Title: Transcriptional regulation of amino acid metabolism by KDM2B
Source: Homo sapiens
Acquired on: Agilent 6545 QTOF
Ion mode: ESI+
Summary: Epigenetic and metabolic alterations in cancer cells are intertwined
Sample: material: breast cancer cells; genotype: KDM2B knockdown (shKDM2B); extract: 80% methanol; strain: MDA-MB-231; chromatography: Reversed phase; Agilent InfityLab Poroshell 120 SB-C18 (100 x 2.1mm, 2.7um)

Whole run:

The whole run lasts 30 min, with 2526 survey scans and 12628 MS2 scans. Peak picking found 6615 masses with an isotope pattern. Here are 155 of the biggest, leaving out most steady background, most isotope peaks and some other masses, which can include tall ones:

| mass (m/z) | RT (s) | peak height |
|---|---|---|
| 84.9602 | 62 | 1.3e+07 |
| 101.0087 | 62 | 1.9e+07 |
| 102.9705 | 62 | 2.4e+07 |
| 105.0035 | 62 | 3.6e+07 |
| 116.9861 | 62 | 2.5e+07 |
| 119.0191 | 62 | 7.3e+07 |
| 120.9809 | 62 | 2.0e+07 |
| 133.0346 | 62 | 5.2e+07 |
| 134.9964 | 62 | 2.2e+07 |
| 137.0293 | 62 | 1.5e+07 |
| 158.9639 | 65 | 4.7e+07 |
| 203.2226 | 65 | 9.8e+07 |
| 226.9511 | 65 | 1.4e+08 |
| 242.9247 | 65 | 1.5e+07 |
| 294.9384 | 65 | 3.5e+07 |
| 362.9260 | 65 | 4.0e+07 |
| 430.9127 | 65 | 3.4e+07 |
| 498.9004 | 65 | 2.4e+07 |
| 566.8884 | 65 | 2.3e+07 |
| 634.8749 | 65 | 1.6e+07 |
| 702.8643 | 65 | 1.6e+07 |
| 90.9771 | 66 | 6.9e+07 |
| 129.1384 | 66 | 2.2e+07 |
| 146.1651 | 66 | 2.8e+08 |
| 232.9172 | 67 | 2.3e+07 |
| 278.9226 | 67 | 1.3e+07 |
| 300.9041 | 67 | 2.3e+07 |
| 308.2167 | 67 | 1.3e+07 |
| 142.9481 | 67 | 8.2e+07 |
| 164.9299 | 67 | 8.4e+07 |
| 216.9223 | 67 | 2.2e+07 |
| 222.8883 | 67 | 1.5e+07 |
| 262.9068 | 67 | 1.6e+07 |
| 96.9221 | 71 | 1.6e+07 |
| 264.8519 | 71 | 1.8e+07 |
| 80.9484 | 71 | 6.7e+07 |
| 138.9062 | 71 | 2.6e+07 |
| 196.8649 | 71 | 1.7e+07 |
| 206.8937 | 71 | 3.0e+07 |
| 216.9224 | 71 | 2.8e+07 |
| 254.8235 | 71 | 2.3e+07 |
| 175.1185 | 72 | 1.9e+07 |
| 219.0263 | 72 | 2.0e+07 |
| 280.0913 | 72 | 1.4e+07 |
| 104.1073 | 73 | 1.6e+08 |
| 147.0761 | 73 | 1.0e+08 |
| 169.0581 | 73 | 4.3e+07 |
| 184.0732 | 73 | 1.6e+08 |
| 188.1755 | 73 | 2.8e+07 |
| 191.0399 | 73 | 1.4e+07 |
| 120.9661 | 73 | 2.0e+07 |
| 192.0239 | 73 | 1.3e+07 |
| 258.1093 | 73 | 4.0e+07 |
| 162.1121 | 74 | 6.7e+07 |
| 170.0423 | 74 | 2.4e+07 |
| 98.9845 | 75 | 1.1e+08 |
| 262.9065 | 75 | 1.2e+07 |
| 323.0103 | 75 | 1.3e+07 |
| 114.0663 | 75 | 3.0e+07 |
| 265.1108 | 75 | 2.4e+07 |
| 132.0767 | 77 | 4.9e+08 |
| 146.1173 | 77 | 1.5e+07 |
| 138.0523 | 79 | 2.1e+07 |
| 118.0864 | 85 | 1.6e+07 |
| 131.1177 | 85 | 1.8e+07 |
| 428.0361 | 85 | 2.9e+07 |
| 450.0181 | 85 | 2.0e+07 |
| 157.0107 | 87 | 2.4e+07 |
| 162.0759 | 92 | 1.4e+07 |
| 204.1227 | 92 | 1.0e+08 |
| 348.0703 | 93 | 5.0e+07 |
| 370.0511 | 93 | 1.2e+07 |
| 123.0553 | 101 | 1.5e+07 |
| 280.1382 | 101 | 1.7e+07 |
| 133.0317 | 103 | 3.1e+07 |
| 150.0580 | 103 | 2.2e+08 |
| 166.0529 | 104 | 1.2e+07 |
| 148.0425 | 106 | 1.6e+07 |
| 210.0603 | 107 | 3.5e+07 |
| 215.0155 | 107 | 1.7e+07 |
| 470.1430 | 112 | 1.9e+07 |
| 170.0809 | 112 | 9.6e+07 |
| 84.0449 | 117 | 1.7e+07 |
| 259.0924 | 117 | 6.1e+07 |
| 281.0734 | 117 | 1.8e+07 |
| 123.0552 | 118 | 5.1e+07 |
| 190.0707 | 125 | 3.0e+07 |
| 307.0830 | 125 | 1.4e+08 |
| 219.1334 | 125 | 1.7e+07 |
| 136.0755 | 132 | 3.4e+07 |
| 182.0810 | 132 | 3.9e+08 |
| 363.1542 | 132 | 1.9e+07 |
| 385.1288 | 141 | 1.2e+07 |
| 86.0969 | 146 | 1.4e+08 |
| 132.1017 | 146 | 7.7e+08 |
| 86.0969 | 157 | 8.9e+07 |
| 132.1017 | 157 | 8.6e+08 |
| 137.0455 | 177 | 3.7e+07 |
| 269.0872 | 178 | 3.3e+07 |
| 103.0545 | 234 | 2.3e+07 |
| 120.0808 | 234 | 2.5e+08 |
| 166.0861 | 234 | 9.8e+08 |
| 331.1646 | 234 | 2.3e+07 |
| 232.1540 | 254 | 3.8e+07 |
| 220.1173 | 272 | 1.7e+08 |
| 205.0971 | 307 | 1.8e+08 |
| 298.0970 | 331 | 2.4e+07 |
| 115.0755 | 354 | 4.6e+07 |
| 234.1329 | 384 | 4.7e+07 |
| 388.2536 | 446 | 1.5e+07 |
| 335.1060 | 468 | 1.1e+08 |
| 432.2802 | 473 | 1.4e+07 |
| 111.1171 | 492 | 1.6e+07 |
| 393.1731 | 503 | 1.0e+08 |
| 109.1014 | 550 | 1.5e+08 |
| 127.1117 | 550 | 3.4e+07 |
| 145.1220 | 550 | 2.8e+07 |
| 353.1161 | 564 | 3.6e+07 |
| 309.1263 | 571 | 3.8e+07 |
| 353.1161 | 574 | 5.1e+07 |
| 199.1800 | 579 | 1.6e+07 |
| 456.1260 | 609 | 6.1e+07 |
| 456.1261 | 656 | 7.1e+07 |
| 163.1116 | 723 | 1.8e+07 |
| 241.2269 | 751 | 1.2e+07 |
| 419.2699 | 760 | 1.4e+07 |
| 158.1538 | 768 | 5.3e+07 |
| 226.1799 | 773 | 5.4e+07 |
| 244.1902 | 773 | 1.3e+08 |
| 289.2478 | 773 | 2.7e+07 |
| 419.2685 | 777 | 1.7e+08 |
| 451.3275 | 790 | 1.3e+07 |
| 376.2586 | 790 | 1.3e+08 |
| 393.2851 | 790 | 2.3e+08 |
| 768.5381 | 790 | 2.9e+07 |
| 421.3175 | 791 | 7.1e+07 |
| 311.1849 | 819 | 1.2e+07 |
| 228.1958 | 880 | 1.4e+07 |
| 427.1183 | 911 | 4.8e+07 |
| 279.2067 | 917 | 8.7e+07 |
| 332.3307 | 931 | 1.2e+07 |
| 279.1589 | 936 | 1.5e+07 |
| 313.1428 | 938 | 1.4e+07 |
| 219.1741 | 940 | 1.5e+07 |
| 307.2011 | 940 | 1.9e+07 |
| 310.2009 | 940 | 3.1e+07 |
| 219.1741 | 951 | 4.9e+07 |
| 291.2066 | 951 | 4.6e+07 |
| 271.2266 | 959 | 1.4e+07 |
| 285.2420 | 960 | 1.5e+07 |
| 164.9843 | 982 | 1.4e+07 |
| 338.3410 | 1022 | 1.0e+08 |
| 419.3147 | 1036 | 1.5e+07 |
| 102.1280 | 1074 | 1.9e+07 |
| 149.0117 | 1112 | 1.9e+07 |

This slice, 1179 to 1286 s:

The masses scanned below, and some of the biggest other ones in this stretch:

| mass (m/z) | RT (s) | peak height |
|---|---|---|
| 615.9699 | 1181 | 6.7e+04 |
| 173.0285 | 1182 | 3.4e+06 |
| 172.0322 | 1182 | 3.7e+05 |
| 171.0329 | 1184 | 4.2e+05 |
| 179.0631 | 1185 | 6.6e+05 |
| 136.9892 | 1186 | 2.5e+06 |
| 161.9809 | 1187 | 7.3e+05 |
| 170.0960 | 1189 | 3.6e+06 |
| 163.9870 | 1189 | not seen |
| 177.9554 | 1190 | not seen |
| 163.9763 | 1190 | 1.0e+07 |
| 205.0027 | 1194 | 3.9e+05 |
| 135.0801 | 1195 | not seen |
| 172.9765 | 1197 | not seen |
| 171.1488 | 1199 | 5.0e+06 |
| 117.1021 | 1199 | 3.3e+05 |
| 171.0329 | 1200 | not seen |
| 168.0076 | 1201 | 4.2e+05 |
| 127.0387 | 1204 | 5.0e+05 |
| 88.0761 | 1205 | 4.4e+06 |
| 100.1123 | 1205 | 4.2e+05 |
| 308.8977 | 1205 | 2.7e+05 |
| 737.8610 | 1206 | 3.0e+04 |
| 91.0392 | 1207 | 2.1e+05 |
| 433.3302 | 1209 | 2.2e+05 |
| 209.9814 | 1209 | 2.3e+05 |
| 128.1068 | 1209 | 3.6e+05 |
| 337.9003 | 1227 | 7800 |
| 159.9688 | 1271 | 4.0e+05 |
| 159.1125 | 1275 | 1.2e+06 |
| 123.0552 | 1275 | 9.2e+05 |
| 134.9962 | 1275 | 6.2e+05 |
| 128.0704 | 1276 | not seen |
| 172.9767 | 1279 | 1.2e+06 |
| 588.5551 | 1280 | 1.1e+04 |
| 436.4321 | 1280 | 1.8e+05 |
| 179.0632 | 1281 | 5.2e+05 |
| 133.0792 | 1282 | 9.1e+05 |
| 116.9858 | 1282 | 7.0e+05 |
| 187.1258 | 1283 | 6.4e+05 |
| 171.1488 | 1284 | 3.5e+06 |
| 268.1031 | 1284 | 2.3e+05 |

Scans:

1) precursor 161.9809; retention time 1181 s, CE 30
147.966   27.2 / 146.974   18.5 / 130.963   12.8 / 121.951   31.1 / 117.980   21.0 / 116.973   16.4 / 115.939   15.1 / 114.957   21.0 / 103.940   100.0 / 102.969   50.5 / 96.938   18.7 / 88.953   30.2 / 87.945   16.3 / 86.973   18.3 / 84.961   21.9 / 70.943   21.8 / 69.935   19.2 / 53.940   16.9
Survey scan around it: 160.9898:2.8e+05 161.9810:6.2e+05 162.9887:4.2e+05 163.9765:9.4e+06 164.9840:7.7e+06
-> Reads as inorganic or metal-containing ion. Estimated probability 0.80.

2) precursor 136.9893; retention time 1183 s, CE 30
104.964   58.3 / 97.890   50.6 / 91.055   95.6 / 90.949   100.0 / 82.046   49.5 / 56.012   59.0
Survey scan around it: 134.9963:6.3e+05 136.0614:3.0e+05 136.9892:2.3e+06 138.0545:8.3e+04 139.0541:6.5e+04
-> Reads as inorganic or metal-containing ion. A better scan would help confirm this. Estimated probability 0.78.

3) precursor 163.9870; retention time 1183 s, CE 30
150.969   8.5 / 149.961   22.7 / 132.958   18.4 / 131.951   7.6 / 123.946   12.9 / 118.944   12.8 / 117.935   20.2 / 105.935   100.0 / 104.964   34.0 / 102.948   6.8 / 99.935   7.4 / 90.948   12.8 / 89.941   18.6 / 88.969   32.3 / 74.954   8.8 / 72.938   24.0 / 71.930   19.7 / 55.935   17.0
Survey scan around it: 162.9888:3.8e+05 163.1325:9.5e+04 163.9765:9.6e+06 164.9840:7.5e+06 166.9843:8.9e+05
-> Reads as inorganic or metal-containing ion. Estimated probability 0.80.

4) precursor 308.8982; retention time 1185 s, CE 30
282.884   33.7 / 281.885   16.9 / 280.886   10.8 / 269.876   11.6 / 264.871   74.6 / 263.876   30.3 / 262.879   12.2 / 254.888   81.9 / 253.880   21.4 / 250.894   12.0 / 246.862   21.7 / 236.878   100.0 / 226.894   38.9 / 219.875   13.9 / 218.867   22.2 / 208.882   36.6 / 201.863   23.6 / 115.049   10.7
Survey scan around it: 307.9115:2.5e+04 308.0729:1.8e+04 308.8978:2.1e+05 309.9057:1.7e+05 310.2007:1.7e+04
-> Reads as inorganic or metal-containing ion. Estimated probability 0.80.

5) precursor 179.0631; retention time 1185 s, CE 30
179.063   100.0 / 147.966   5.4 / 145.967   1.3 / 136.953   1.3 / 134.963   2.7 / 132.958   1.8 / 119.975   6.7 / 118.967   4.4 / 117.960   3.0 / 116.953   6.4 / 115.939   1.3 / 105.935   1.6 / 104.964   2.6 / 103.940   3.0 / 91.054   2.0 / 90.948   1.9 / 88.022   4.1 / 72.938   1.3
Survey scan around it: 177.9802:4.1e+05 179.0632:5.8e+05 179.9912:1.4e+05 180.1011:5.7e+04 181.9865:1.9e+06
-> Reads as inorganic or metal-containing ion. A better scan would help confirm this. Estimated probability 0.78.

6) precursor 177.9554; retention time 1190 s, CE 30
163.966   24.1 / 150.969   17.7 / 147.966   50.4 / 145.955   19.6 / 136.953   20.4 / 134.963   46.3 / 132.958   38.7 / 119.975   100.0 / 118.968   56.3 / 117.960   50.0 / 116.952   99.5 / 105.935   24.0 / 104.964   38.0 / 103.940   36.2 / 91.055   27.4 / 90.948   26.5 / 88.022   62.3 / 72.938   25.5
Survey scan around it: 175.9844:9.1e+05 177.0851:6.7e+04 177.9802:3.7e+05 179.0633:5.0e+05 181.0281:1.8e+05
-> Reads as inorganic or metal-containing ion. Estimated probability 0.80.

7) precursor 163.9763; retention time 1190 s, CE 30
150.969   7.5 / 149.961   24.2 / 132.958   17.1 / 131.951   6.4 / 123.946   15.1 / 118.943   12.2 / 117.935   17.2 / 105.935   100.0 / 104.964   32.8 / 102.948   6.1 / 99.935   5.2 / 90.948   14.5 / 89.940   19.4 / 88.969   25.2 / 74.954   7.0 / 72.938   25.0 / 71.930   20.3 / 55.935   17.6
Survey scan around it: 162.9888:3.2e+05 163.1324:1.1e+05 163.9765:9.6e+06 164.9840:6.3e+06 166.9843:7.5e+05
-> Reads as inorganic or metal-containing ion. Estimated probability 0.80.

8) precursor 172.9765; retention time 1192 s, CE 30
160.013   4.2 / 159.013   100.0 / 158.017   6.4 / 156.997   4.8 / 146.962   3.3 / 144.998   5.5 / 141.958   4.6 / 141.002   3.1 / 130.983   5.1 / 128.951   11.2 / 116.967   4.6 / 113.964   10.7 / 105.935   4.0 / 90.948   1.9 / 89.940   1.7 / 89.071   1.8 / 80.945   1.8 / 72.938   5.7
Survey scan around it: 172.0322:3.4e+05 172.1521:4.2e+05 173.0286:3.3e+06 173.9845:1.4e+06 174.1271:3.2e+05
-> Reads as inorganic or metal-containing ion. Estimated probability 0.80.

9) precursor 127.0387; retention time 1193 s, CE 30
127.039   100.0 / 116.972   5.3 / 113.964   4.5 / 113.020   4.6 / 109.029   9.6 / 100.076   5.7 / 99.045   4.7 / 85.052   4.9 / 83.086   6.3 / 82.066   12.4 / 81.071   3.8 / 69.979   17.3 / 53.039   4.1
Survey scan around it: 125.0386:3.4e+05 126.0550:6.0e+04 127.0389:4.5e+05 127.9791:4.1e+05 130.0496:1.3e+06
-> Ion formula probably C6H7O3+.

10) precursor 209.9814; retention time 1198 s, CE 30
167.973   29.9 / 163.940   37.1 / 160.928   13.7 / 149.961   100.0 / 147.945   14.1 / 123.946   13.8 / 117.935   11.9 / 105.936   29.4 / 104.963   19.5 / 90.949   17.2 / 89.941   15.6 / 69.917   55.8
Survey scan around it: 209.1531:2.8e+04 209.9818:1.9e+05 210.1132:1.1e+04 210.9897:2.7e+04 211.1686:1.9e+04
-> Reads as inorganic or metal-containing ion. Estimated probability 0.80.

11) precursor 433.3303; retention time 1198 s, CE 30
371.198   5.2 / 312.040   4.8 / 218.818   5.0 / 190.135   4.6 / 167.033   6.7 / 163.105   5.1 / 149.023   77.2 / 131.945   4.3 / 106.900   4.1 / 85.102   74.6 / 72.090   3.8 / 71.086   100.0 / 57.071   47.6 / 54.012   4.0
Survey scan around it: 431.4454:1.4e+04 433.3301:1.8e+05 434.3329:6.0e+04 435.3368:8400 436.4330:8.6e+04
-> Ion formula probably C27H45O4+. The call may need more than this one scan. Estimated probability 0.81.
Annotated peaks:
- 57.071: C4H9+
- 71.086: C5H11+
- 85.102: C6H13+
- 149.023: C8H5O3+

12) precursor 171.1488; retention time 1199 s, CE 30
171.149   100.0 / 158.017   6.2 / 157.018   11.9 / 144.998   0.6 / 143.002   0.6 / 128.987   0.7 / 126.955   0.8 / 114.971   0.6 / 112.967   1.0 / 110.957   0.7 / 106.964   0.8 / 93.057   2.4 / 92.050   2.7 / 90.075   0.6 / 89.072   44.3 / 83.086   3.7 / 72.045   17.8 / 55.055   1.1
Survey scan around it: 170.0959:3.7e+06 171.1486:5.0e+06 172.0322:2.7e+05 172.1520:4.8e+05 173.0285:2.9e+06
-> [M+H]+ of C9H18N2O; best candidate, uncertain: 3-Cyclohexyl-1,1-dimethylurea, CN(C)C(=O)NC1CCCCC1. Estimated probability 0.64.
Structure candidates for C9H18N2O [M+H]+, most likely first:
- 3-Cyclohexyl-1,1-dimethylurea, CN(C)C(=O)NC1CCCCC1 0.64
- not listed 0.36
Annotated peaks:
- 72.045: C3H6NO+ (C6H13N lost)
- 83.086: C6H11+ (C3H8N2O lost)
- 89.072: C3H9N2O+ (C6H10 lost)
- 92.050: C6H6N+
- 171.149: precursor

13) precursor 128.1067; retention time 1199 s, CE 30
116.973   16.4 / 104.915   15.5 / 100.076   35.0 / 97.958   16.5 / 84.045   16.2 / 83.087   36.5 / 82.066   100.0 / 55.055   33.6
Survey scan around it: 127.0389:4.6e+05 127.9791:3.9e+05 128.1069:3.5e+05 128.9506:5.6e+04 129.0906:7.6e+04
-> Ion C7H14NO+, likely [M+H]+ of C7H13NO; structure open. Estimated probability 0.86. The spectrum may be mixed.
Structure candidates for C7H13NO [M+H]+, most likely first:
- N-Cyclohexylformamide, O=CNC1CCCCC1 0.25
- Cyclohexanecarboxamide, NC(=O)C1CCCCC1 0.04
- not listed 0.71
Annotated peaks:
- 55.055: C4H7+ (C3H7NO lost)
- 82.066: C5H8N+ (C2H6O lost)
- 84.045: C4H6NO+ (C3H8 lost)
- 100.076: C5H10NO+ (C2H4 lost)

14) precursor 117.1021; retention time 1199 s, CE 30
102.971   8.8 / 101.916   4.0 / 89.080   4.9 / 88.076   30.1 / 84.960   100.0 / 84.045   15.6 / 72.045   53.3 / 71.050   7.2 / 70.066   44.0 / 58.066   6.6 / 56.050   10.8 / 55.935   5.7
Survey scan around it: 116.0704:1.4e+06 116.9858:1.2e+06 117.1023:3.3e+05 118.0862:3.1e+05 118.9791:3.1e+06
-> Ion C5H13N2O+, likely [M+H]+ of C5H12N2O; structure open. Estimated probability 0.89. The spectrum may be mixed.
Structure candidates for C5H12N2O [M+H]+, most likely first:
- Tetramethylurea, CN(C)C(=O)N(C)C 0.56
- not listed 0.44
Annotated peaks:
- 56.050: C3H6N+ (C2H7NO lost)
- 58.066: C3H8N+ (C2H5NO lost)
- 70.066: C4H8N+ (CH5NO lost)
- 71.050: C4H7O+ (CH6N2 lost)
- 72.045: C3H6NO+ (C2H7N lost)
- 88.076: C4H10NO+ (CH3N lost)

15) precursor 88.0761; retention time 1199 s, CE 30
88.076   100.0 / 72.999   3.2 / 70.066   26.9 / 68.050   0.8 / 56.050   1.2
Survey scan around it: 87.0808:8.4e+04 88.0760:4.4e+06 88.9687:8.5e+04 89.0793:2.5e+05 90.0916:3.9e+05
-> Composition C4H10NO+; not identified further. Estimated probability 0.92.
Structure candidates, most likely first:
- Diethanolamine, OCCNCCO as [M+H-H2O]+ 0.28
- 1,2-dimethylaziridin-2-ol, CN1CC1(C)O as [M+H]+ 0.05
- 2-(1-Aziridinyl)ethanol, OCCN1CC1 as [M+H]+ 0.04
- not listed 0.63
Annotated peaks:
- 56.050: C3H6N+ (CH4O lost)
- 70.066: C4H8N+ (H2O lost)
- 88.076: precursor

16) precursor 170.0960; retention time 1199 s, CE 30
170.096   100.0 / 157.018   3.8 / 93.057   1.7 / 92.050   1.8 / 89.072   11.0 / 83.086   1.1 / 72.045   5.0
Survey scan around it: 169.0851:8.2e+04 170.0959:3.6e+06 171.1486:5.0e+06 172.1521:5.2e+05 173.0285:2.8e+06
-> Composition C12H12N+; not identified further.

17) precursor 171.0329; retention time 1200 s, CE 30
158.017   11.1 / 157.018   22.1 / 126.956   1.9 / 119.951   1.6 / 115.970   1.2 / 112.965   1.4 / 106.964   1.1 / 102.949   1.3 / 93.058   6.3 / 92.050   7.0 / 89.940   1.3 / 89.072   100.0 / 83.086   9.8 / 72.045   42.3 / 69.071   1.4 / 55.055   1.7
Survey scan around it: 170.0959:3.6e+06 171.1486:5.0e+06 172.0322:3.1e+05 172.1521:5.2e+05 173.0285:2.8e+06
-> Unknown.

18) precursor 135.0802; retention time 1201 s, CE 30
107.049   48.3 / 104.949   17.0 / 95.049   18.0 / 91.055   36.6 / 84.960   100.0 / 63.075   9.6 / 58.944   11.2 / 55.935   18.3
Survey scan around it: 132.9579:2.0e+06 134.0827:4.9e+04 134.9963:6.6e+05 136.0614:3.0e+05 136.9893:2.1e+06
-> Composition C9H11O+; not identified further.

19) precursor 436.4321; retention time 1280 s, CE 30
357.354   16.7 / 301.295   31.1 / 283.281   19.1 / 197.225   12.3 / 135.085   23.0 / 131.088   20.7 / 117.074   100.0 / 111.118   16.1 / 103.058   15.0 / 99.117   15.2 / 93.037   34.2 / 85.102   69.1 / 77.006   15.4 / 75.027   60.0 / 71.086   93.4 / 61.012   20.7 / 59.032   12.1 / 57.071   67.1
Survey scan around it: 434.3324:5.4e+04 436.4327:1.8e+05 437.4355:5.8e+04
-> Low-mass fragments fit 111.118 C8H15+, 99.117 C7H15+, 85.102 C6H13+.

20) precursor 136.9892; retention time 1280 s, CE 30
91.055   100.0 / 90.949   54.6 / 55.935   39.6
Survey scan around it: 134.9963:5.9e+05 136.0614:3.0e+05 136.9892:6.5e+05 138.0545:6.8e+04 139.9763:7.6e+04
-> Reads as inorganic or metal-containing ion. A better scan would help confirm this. Estimated probability 0.78.

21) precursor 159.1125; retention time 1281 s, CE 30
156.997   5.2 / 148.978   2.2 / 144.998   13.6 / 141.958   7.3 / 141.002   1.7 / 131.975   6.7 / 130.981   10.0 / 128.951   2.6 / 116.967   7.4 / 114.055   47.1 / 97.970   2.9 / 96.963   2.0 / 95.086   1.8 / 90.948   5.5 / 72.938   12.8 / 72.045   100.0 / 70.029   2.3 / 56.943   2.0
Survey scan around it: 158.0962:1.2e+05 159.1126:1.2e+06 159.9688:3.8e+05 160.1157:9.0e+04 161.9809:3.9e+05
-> Tentatively N,N-dimethylmorpholine-4-carboxamide, CN(C)C(=O)N1CCOCC1 or a related isomer (C7H14N2O2, [M+H]+). Estimated probability 0.51.
Structure candidates for C7H14N2O2 [M+H]+, most likely first:
- N,N-dimethylmorpholine-4-carboxamide, CN(C)C(=O)N1CCOCC1 0.48
- not listed 0.52
Annotated peaks:
- 72.045: C3H6NO+ (C4H9NO lost)
- 114.055: C5H8NO2+ (C2H7N lost)

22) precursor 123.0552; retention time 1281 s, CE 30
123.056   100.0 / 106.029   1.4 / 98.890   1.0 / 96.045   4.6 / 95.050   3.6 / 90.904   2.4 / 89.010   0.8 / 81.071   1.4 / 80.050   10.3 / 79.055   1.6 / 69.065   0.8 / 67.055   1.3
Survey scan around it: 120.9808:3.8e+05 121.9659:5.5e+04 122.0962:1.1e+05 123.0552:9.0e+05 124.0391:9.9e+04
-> [M+H]+ of C6H6N2O; best candidate, uncertain: Nicotinamide, NC(=O)c1cccnc1. Estimated probability 0.55.
Structure candidates for C6H6N2O [M+H]+, most likely first:
- Nicotinamide, NC(=O)c1cccnc1 0.55
- Isonicotinamide, NC(=O)c1ccncc1 0.05
- not listed 0.40
Annotated peaks:
- 67.055: C5H7+ (CN2O lost)
- 80.050: C5H6N+ (HNCO lost)
- 96.045: C5H6NO+ (HCN lost)
- 106.029: C6H4NO+ (NH3 lost)
- 123.056: precursor

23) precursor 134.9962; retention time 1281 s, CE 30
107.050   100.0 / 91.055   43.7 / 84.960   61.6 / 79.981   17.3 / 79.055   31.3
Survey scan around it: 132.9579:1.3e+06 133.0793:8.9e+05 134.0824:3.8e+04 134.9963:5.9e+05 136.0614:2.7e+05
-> Not annotated.

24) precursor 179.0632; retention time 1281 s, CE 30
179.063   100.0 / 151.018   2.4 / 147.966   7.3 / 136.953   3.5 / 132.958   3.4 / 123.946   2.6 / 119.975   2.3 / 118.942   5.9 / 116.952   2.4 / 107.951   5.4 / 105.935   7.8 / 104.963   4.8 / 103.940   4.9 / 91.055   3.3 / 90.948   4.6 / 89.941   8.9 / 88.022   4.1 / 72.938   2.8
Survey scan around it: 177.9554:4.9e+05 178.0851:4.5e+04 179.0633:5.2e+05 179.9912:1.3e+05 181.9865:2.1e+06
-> Reads as inorganic or metal-containing ion. Estimated probability 0.80.

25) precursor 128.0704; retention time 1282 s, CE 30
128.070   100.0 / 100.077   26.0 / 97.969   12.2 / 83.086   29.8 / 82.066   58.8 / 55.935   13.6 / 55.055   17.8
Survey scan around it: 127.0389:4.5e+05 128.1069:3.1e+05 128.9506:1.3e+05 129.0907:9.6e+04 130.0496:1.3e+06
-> Composition C6H10NO2+; not identified further. A better scan would help confirm this. Estimated probability 0.97.
Annotated peaks:
- 55.055: C4H7+ (C2H3NO2 lost)
- 82.066: C5H8N+ (CH2O2 lost)
- 100.077: C5H10NO+ (CO lost)
- 128.070: precursor

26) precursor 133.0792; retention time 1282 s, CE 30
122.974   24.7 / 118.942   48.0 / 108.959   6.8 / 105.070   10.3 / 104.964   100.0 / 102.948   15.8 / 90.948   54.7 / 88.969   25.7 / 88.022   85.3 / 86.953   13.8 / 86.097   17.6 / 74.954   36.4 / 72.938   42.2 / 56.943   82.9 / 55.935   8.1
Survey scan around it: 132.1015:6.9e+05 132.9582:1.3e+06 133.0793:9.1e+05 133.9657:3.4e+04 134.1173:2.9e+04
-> Reads as inorganic or metal-containing ion. Estimated probability 0.80. The spectrum may be mixed.

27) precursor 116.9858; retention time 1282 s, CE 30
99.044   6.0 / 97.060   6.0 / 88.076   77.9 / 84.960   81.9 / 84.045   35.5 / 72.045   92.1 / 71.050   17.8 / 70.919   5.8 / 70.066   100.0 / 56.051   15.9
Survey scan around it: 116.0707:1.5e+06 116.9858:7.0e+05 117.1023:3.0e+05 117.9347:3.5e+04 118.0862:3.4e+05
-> Mass differences fit CH4O to 84.960.

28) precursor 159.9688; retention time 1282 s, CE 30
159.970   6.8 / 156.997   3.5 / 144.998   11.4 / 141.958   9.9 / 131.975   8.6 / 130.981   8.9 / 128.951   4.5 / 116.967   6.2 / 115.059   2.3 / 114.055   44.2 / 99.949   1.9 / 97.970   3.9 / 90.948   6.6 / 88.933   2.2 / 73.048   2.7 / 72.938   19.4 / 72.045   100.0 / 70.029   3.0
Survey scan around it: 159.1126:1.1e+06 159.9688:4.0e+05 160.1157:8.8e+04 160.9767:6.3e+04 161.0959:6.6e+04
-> Reads as inorganic or metal-containing ion. A better scan would help confirm this. Estimated probability 0.78.

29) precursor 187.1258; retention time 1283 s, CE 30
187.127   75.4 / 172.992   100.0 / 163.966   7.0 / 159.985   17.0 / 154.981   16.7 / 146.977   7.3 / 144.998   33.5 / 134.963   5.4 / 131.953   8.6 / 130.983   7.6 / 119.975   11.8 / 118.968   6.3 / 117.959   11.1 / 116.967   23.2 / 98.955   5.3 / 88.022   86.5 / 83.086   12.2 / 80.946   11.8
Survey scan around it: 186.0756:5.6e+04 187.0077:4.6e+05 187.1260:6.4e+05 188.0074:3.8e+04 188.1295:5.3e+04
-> Ion C9H19N2S+, likely [M+H]+ of C9H18N2S; structure open. Much of the strong signal is not assigned to this ion.

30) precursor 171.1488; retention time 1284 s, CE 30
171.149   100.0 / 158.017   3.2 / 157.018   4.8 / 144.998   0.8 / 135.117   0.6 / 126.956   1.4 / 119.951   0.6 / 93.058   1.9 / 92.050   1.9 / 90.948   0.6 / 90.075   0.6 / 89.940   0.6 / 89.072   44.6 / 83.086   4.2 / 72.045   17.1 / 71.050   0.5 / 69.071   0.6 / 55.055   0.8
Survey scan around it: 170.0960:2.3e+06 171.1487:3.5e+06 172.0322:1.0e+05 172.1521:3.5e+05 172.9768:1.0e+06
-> [M+H]+ of C9H18N2O; best candidate, uncertain: 3-Cyclohexyl-1,1-dimethylurea, CN(C)C(=O)NC1CCCCC1. Estimated probability 0.65.
Structure candidates for C9H18N2O [M+H]+, most likely first:
- 3-Cyclohexyl-1,1-dimethylurea, CN(C)C(=O)NC1CCCCC1 0.65
- not listed 0.35
Annotated peaks:
- 72.045: C3H6NO+ (C6H13N lost)
- 83.086: C6H11+ (C3H8N2O lost)
- 89.072: C3H9N2O+ (C6H10 lost)
- 92.050: C6H6N+
- 171.149: precursor

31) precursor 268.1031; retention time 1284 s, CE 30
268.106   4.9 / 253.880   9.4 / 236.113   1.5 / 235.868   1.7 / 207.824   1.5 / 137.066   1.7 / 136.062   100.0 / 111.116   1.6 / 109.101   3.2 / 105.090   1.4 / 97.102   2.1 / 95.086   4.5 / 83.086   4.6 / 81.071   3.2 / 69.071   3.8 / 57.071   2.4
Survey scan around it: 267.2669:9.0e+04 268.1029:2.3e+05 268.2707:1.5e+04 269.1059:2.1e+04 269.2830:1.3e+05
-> [M+H]+ of C10H13N5O4; best candidate, uncertain: Adenosine, Nc1ncnc2c1ncn2C1OC(CO)C(O)C1O. Estimated probability 0.54. Class: Purine nucleosides.
Structure candidates for C10H13N5O4 [M+H]+, most likely first:
- Adenosine, Nc1ncnc2c1ncn2C1OC(CO)C(O)C1O 0.54
- not listed 0.46
Annotated peaks:
- 83.086: C6H11+
- 95.086: C7H11+
- 136.062: C5H6N5+
- 268.106: precursor

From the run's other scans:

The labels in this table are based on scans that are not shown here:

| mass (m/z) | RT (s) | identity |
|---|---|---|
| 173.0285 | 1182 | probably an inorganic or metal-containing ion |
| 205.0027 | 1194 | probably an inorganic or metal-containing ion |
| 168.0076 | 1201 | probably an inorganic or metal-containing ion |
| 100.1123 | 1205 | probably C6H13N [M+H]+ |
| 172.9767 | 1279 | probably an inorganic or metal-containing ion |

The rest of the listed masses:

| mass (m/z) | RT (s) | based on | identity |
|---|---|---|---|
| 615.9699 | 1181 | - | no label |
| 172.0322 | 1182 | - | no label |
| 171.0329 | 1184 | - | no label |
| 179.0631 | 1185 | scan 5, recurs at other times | probably an inorganic or metal-containing ion (perhaps background, or a peak's tail) |
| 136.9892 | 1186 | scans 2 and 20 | probably an inorganic or metal-containing ion |
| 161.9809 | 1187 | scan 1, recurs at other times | probably an inorganic or metal-containing ion (perhaps background, or a peak's tail) |
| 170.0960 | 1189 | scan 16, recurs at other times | probably C12H12N+ (perhaps background, or a peak's tail) |
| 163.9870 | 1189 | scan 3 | probably an inorganic or metal-containing ion (not in the survey scan, so doubtful) |
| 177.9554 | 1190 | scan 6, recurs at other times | probably an inorganic or metal-containing ion (not in the survey scan, so doubtful) (perhaps background, or a peak's tail) |
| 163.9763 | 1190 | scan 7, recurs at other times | probably an inorganic or metal-containing ion (perhaps background, or a peak's tail) |
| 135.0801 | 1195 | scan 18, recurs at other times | probably C9H11O+ (not in the survey scan, so doubtful) (perhaps background, or a peak's tail) |
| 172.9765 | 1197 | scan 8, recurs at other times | probably an inorganic or metal-containing ion (not in the survey scan, so doubtful) (perhaps background, or a peak's tail) |
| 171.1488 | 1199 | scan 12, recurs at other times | tentatively 3-Cyclohexyl-1,1-dimethylurea, C9H18N2O [M+H]+ (perhaps background, or a peak's tail) |
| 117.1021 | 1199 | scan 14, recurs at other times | probably C5H12N2O [M+H]+ (the spectrum may be mixed) (perhaps background, or a peak's tail) |
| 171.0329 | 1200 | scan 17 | no label |
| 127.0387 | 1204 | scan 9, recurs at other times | tentatively C6H7O3+ (perhaps background, or a peak's tail) |
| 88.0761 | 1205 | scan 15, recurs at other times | C4H10NO+ (perhaps background, or a peak's tail) |
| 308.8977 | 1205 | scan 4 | probably an inorganic or metal-containing ion |
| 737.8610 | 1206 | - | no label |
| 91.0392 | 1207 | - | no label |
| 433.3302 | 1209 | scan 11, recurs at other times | tentatively C27H45O4+ (perhaps background, or a peak's tail) |
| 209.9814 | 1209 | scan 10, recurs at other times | probably an inorganic or metal-containing ion (perhaps background, or a peak's tail) |
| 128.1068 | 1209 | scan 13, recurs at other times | probably C7H13NO [M+H]+ (the spectrum may be mixed) (perhaps background, or a peak's tail) |
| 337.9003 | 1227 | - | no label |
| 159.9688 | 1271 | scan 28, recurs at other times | probably an inorganic or metal-containing ion (perhaps background, or a peak's tail) |
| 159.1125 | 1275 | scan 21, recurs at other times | tentatively N,N-dimethylmorpholine-4-carboxamide or an isomer, C7H14N2O2 [M+H]+ (perhaps background, or a peak's tail) |
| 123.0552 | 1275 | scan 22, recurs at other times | tentatively Nicotinamide, C6H6N2O [M+H]+ (perhaps background, or a peak's tail) |
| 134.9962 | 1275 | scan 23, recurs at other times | no label (perhaps background, or a peak's tail) |
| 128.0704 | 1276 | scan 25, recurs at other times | probably C6H10NO2+ (not in the survey scan, so doubtful) (perhaps background, or a peak's tail) |
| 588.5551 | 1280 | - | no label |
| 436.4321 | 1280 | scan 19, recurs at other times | no label (perhaps background, or a peak's tail) |
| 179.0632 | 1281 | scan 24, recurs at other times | probably an inorganic or metal-containing ion (perhaps background, or a peak's tail) |
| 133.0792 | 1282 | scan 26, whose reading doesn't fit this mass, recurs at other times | no label (perhaps background, or a peak's tail) |
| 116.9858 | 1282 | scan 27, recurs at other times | no label (perhaps background, or a peak's tail) |
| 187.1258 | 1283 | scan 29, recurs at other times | probably C9H18N2S [M+H]+ (the spectrum may be mixed) (perhaps background, or a peak's tail) |
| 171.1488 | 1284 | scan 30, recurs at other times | tentatively 3-Cyclohexyl-1,1-dimethylurea, C9H18N2O [M+H]+ (perhaps background, or a peak's tail) |
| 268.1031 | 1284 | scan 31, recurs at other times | tentatively Adenosine, C10H13N5O4 [M+H]+ (perhaps background, or a peak's tail) |